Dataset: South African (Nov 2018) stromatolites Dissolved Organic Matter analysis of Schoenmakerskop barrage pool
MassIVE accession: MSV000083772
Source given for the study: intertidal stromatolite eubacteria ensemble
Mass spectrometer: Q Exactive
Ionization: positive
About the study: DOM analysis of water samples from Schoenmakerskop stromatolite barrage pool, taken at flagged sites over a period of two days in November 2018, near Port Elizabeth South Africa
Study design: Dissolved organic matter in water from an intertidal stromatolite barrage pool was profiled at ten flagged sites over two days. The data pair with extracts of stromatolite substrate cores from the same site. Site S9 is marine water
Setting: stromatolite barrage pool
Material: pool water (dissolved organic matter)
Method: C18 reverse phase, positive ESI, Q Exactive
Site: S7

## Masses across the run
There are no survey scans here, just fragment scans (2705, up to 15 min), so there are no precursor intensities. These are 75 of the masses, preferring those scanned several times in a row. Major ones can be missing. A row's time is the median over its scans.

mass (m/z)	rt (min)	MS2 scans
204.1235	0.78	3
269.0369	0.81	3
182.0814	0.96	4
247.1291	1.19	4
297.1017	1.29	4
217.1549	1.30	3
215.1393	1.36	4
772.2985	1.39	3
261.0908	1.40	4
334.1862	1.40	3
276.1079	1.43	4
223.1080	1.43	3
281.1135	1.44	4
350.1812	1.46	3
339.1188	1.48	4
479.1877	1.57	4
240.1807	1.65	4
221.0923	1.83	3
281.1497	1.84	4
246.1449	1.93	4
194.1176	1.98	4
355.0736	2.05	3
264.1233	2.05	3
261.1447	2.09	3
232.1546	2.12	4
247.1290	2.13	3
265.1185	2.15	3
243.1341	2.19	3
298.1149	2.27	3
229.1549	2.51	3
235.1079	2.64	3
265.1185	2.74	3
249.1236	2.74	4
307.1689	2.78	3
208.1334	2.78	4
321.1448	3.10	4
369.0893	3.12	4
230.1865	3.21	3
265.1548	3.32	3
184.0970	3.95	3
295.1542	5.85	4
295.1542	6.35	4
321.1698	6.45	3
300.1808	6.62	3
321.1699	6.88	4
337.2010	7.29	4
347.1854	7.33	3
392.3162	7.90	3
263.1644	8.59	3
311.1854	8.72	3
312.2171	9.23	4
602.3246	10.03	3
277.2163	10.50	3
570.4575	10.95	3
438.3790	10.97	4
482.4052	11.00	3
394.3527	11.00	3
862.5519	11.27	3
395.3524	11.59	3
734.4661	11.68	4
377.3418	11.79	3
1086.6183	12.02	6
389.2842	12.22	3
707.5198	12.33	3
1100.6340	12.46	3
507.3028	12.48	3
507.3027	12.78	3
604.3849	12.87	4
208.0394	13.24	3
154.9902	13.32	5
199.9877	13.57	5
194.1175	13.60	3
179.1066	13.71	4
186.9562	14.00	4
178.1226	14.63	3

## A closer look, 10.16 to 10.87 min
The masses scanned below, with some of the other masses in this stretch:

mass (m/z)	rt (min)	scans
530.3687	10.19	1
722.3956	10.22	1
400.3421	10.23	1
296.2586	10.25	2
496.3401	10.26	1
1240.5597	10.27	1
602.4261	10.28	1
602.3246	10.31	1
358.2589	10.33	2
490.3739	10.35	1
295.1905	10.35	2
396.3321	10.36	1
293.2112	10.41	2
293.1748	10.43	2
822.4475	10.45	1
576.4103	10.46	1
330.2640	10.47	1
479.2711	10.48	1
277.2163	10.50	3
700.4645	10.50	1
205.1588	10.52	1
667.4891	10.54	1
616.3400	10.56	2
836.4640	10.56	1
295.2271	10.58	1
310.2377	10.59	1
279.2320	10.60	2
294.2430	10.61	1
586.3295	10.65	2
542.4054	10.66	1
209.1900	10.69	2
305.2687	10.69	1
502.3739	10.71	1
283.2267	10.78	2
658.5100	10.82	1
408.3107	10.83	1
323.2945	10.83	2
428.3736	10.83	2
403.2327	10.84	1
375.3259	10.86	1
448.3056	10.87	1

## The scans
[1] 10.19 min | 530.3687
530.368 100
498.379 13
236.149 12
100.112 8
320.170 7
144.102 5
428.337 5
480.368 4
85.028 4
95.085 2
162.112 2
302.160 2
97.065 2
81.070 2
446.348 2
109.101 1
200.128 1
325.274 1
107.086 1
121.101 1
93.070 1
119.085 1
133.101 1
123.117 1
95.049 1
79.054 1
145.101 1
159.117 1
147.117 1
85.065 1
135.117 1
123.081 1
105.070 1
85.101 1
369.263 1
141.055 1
Candidate ion formulas, none certain: C28H52NO8+ 0.84. Under C28H52NO8+: assigned ions: 446.348 C24H48NO6+, 428.337 C24H46NO5+, 369.263 C21H37O5+, 325.274 C20H37O3+, 320.170 C14H26NO7+, 302.160 C14H24NO6+, 236.149 C10H22NO5+, 200.128 C10H18NO3+, 162.112 C7H16NO3+, 159.117 C12H15+, 147.117 C11H15+, 141.055 C7H9O3+, 135.117 C10H15+, 123.117 C9H15+, 119.085 C9H11+, 109.101 C8H13+, 107.086 C8H11+, 105.070 C8H9+, 97.065 C6H9O+, 95.085 C7H11+, 95.049 C6H7O+, 93.070 C7H9+, 85.101 C6H13+, 85.065 C5H9O+, 85.028 C4H5O2+, 81.070 C6H9+, 79.054 C6H7+.

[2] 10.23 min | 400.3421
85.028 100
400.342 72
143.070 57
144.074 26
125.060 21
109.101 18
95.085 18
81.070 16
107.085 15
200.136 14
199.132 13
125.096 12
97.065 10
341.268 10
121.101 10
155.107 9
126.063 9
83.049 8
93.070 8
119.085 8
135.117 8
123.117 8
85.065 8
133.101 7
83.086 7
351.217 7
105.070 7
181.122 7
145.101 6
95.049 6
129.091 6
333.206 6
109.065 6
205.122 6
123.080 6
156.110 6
Ion formula probably C23H46NO4+. (p = 0.87).
Assigned peaks: 81.070: C6H9+ | 83.049: C5H7O+ | 83.086: C6H11+ | 85.028: C4H5O2+ | 85.065: C5H9O+ | 93.070: C7H9+ | 95.049: C6H7O+ | 95.085: C7H11+ | 97.065: C6H9O+ | 105.070: C8H9+ | 107.085: C8H11+ | 109.065: C7H9O+ | 109.101: C8H13+ | 119.085: C9H11+ | 123.117: C9H15+ | 125.060: C7H9O2+ | 125.096: C8H13O+ | 129.091: C7H13O2+ | 135.117: C10H15+ | 143.070: C7H11O3+ | 155.107: C9H15O2+ | 181.122: C11H17O2+ | 199.132: C11H19O3+ | 205.122: C13H17O2+ | 341.268: C20H37O4+ | 400.342: precursor

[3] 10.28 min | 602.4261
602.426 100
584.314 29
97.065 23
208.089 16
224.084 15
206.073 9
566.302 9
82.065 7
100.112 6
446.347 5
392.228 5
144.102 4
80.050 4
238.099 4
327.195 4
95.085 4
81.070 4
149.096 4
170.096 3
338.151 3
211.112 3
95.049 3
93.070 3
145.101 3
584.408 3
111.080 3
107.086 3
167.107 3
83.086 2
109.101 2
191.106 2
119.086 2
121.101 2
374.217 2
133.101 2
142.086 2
By mass alone: 170.096 C12H12N+, 167.107 C10H15O2+, 149.096 C10H13O+, 144.102 C7H14NO2+, 142.086 C7H12NO2+, 119.086 C9H11+, 111.080 C7H11O+, 109.101 C8H13+, 107.086 C8H11+, 100.112 C6H14N+, 97.065 C6H9O+, 95.085 C7H11+, 95.049 C6H7O+, 93.070 C7H9+, 83.086 C6H11+, 82.065 C5H8N+, 81.070 C6H9+, 80.050 C5H6N+.

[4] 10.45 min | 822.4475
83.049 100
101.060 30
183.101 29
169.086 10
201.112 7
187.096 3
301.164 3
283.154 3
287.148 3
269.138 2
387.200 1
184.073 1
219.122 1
Ion formula probably C39H68NO17+. (p = 0.51).
Assigned peaks: 83.049: C5H7O+ | 101.060: C5H9O2+ | 169.086: C9H13O3+ | 183.101: C10H15O3+ | 201.112: C10H17O4+

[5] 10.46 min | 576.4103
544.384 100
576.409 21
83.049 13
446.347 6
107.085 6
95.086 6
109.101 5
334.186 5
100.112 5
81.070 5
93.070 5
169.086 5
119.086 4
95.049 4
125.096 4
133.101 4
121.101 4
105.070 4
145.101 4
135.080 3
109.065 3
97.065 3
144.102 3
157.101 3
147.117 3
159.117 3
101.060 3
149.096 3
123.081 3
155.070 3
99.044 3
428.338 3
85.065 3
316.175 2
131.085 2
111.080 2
Ion formula probably C30H58NO9+. This spectrum alone may not be enough to confirm it. (p = 0.55).
Assigned peaks: 81.070: C6H9+ | 83.049: C5H7O+ | 93.070: C7H9+ | 95.049: C6H7O+ | 95.086: C7H11+ | 107.085: C8H11+ | 109.101: C8H13+ | 119.086: C9H11+ | 125.096: C8H13O+ | 169.086: C9H13O3+ | 334.186: C15H28NO7+ | 446.347: C24H48NO6+ | 544.384: C29H54NO8+ | 576.409: precursor

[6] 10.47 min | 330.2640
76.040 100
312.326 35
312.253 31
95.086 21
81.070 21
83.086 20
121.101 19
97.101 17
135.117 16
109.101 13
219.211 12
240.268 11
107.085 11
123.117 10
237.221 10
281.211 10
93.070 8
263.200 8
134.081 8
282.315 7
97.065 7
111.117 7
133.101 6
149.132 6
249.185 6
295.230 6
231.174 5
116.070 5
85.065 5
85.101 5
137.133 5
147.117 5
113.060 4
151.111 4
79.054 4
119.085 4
[M+H]+ of C18H35NO4; a weak lead is 3-hydroxyhexadecanoyl glycine, CCCCCCCCCCCCCC(O)CC(=O)NCC(=O)O or something close to it. (p = 0.59). Likely class: Carboxylic acids and derivatives.
Assigned peaks: 76.040: C2H6NO2+ | 81.070: C6H9+ | 83.086: C6H11+ | 85.065: C5H9O+ | 85.101: C6H13+ | 93.070: C7H9+ | 95.086: C7H11+ | 97.065: C6H9O+ | 97.101: C7H13+ | 107.085: C8H11+ | 109.101: C8H13+ | 111.117: C8H15+ | 113.060: C6H9O2+ | 116.070: C5H10NO2+ | 123.117: C9H15+ | 134.081: C5H12NO3+ | 135.117: C10H15+ | 137.133: C10H17+ | 147.117: C11H15+ | 149.132: C11H17+ | 151.111: C10H15O+ | 219.211: C16H27+ | 231.174: C16H23O+ | 237.221: C16H29O+ | 240.268: C16H34N+ | 249.185: C16H25O2+ | 263.200: C17H27O2+ | 281.211: C17H29O3+ | 312.253: C18H34NO3+

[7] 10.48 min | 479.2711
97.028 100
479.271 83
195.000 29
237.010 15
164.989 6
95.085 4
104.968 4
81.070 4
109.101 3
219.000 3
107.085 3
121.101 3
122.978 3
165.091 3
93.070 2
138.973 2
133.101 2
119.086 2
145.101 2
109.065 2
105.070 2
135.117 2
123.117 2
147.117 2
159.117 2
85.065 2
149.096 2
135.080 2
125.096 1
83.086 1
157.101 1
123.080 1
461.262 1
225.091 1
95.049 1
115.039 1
By mass alone: 97.028 C5H5O2+. Candidate ion formulas, none certain: C30H40O3P+ 0.36; C20H39N4O9+ 0.28.

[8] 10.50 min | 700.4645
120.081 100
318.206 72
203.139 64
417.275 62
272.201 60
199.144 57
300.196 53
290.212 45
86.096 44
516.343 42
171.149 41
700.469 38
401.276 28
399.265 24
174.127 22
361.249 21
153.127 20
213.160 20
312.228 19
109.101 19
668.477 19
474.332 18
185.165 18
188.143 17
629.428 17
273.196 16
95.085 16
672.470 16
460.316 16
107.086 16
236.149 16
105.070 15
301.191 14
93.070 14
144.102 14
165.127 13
Mass differences fit CO to 672.470. By mass alone: 174.127 C12H16N+, 171.149 C9H19N2O+, 165.127 C11H17O+, 153.127 C10H17O+, 144.102 C7H14NO2+, 120.081 C8H10N+, 109.101 C8H13+, 107.086 C8H11+, 105.070 C8H9+, 95.085 C7H11+, 93.070 C7H9+, 86.096 C5H12N+. Possible markers: 120.081 (phenylalanine immonium). Candidate ion formulas, none certain: C38H62N5O7+ 0.13.

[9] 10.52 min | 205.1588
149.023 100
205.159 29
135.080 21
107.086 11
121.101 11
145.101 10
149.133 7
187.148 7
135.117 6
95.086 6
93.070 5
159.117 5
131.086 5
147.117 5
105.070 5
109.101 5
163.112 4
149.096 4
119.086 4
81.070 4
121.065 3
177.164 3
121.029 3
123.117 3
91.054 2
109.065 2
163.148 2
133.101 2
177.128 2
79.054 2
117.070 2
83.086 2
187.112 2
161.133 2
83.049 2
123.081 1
The ion is C14H21O+. Much of the strong signal is not assigned to this ion.

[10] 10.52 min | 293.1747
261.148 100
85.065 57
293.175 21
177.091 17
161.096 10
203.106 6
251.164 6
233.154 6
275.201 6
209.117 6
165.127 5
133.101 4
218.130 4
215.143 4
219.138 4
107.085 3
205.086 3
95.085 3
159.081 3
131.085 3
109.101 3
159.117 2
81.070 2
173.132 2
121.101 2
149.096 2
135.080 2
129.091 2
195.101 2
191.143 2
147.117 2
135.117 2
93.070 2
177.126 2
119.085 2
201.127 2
Ion C17H25O4+, likely [M+H]+ of C17H24O4; structure open. (p = 0.84).
Assigned peaks: 85.065: C5H9O+ | 161.096: C11H13O+ | 165.127: C11H17O+ | 177.091: C11H13O2+ | 203.106: C13H15O2+ | 209.117: C12H17O3+ | 233.154: C15H21O2+ | 251.164: C15H23O3+ | 261.148: C16H21O3+ | 293.175: precursor

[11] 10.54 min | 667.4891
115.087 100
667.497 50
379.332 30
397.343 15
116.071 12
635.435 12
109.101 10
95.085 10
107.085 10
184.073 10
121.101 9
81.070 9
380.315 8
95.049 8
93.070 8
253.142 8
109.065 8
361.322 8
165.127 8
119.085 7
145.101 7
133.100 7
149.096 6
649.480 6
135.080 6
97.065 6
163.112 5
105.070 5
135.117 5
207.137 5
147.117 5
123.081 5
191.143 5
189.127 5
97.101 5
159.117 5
Candidate ion formulas, none certain: C37H67N2O8+ 0.65. The first would be C37H66N2O8 as [M+H]+. Under C37H67N2O8+: assigned ions: 649.480 C37H65N2O7+, 397.343 C23H45N2O3+, 380.315 C23H42NO3+, 379.332 C23H43N2O2+, 361.322 C23H41N2O+, 207.137 C13H19O2+, 191.143 C13H19O+, 189.127 C13H17O+, 165.127 C11H17O+, 163.112 C11H15O+, 159.117 C12H15+, 149.096 C10H13O+, 147.117 C11H15+, 135.117 C10H15+, 135.080 C9H11O+, 119.085 C9H11+, 116.071 C5H10NO2+, 115.087 C5H11N2O+, 109.101 C8H13+, 109.065 C7H9O+, 107.085 C8H11+, 105.070 C8H9+, 97.101 C7H13+, 97.065 C6H9O+, 95.085 C7H11+, 95.049 C6H7O+, 93.070 C7H9+, 81.070 C6H9+.

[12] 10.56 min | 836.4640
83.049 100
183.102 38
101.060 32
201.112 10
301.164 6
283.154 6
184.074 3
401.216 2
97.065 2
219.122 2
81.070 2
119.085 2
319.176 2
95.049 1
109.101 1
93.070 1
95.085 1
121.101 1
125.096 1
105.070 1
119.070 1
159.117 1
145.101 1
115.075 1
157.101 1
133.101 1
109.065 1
By mass alone: 101.060 C5H9O2+, 83.049 C5H7O+.

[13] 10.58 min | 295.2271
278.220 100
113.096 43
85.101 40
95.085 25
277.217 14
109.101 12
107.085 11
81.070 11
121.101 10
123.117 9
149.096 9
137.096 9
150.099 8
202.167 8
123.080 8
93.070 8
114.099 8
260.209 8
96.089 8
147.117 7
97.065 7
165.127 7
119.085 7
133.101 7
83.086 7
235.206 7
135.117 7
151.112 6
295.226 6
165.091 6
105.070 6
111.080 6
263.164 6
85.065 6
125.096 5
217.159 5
The ion is C18H31O3+. (p = 0.97).
Assigned peaks: 81.070: C6H9+ | 83.086: C6H11+ | 85.065: C5H9O+ | 85.101: C6H13+ | 93.070: C7H9+ | 95.085: C7H11+ | 97.065: C6H9O+ | 105.070: C8H9+ | 107.085: C8H11+ | 109.101: C8H13+ | 111.080: C7H11O+ | 113.096: C7H13O+ | 119.085: C9H11+ | 123.117: C9H15+ | 125.096: C8H13O+ | 135.117: C10H15+ | 137.096: C9H13O+ | 147.117: C11H15+ | 149.096: C10H13O+ | 151.112: C10H15O+ | 165.091: C10H13O2+ | 165.127: C11H17O+ | 217.159: C15H21O+ | 235.206: C16H27O+ | 277.217: C18H29O2+ | 295.226: precursor

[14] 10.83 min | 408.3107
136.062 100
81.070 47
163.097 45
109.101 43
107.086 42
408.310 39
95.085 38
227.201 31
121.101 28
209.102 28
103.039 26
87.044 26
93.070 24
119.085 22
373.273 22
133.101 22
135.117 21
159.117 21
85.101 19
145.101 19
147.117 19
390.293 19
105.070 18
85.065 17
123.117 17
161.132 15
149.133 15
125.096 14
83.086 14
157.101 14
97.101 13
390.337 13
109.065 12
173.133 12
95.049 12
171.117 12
The ion is C24H42NO4+. (p = 0.99).
Assigned peaks: 81.070: C6H9+ | 83.086: C6H11+ | 85.065: C5H9O+ | 85.101: C6H13+ | 87.044: C4H7O2+ | 93.070: C7H9+ | 95.049: C6H7O+ | 95.085: C7H11+ | 97.101: C7H13+ | 103.039: C4H7O3+ | 105.070: C8H9+ | 107.086: C8H11+ | 109.065: C7H9O+ | 109.101: C8H13+ | 119.085: C9H11+ | 123.117: C9H15+ | 125.096: C8H13O+ | 135.117: C10H15+ | 147.117: C11H15+ | 149.133: C11H17+ | 157.101: C12H13+ | 159.117: C12H15+ | 161.132: C12H17+ | 163.097: C7H15O4+ | 171.117: C13H15+ | 173.133: C13H17+ | 227.201: C14H27O2+ | 373.273: C24H37O3+ | 408.310: precursor

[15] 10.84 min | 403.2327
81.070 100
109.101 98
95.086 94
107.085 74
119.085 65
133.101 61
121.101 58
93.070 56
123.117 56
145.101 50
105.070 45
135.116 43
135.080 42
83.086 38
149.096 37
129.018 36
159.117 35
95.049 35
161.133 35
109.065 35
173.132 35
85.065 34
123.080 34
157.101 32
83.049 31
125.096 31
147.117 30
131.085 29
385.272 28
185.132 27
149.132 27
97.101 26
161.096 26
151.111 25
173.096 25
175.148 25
Ion formula probably C20H35O8+. (p = 0.82).
Assigned peaks: 81.070: C6H9+ | 83.049: C5H7O+ | 83.086: C6H11+ | 85.065: C5H9O+ | 93.070: C7H9+ | 95.049: C6H7O+ | 95.086: C7H11+ | 97.101: C7H13+ | 105.070: C8H9+ | 107.085: C8H11+ | 109.065: C7H9O+ | 109.101: C8H13+ | 119.085: C9H11+ | 123.117: C9H15+ | 125.096: C8H13O+ | 129.018: C5H5O4+ | 131.085: C10H11+ | 135.080: C9H11O+ | 135.116: C10H15+ | 147.117: C11H15+ | 149.096: C10H13O+ | 149.132: C11H17+ | 151.111: C10H15O+ | 157.101: C12H13+ | 159.117: C12H15+ | 161.096: C11H13O+ | 161.133: C12H17+ | 173.096: C12H13O+ | 173.132: C13H17+ | 175.148: C13H19+ | 185.132: C14H17+

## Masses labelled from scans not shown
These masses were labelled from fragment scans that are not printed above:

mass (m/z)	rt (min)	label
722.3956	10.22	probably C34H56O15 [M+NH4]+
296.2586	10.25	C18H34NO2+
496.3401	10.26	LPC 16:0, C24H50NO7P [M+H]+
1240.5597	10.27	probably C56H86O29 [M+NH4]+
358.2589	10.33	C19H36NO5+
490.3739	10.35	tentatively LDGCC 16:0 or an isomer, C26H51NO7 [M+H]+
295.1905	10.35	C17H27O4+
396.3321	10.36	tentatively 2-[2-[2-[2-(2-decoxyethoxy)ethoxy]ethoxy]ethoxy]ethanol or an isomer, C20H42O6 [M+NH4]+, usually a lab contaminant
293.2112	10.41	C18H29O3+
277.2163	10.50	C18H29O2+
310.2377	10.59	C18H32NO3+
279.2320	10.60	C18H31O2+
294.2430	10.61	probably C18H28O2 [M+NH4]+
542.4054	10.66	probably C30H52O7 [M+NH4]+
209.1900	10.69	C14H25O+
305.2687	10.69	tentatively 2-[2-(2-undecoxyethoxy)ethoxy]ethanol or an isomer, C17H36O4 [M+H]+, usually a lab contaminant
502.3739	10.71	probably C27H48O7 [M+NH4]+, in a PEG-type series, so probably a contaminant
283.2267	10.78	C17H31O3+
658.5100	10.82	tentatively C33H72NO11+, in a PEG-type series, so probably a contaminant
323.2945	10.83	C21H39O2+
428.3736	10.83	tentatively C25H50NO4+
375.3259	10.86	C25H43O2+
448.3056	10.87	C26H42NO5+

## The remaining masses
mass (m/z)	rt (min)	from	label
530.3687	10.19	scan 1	not assigned
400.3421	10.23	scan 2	tentatively C23H46NO4+
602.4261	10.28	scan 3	not assigned
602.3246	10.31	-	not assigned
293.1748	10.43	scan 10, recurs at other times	probably C17H24O4 [M+H]+ (perhaps background, or a peak's tail)
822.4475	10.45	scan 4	tentatively C39H68NO17+
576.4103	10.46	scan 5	tentatively C30H58NO9+
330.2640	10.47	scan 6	tentatively 3-hydroxyhexadecanoyl glycine or an isomer, C18H35NO4 [M+H]+
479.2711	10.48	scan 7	not assigned
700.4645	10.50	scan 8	not assigned
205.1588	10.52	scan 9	probably C14H21O+ (the spectrum may be mixed)
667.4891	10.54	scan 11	not assigned
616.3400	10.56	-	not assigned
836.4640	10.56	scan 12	not assigned
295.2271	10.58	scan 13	C18H31O3+
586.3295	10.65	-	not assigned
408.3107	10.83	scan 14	C24H42NO4+
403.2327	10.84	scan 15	tentatively C20H35O8+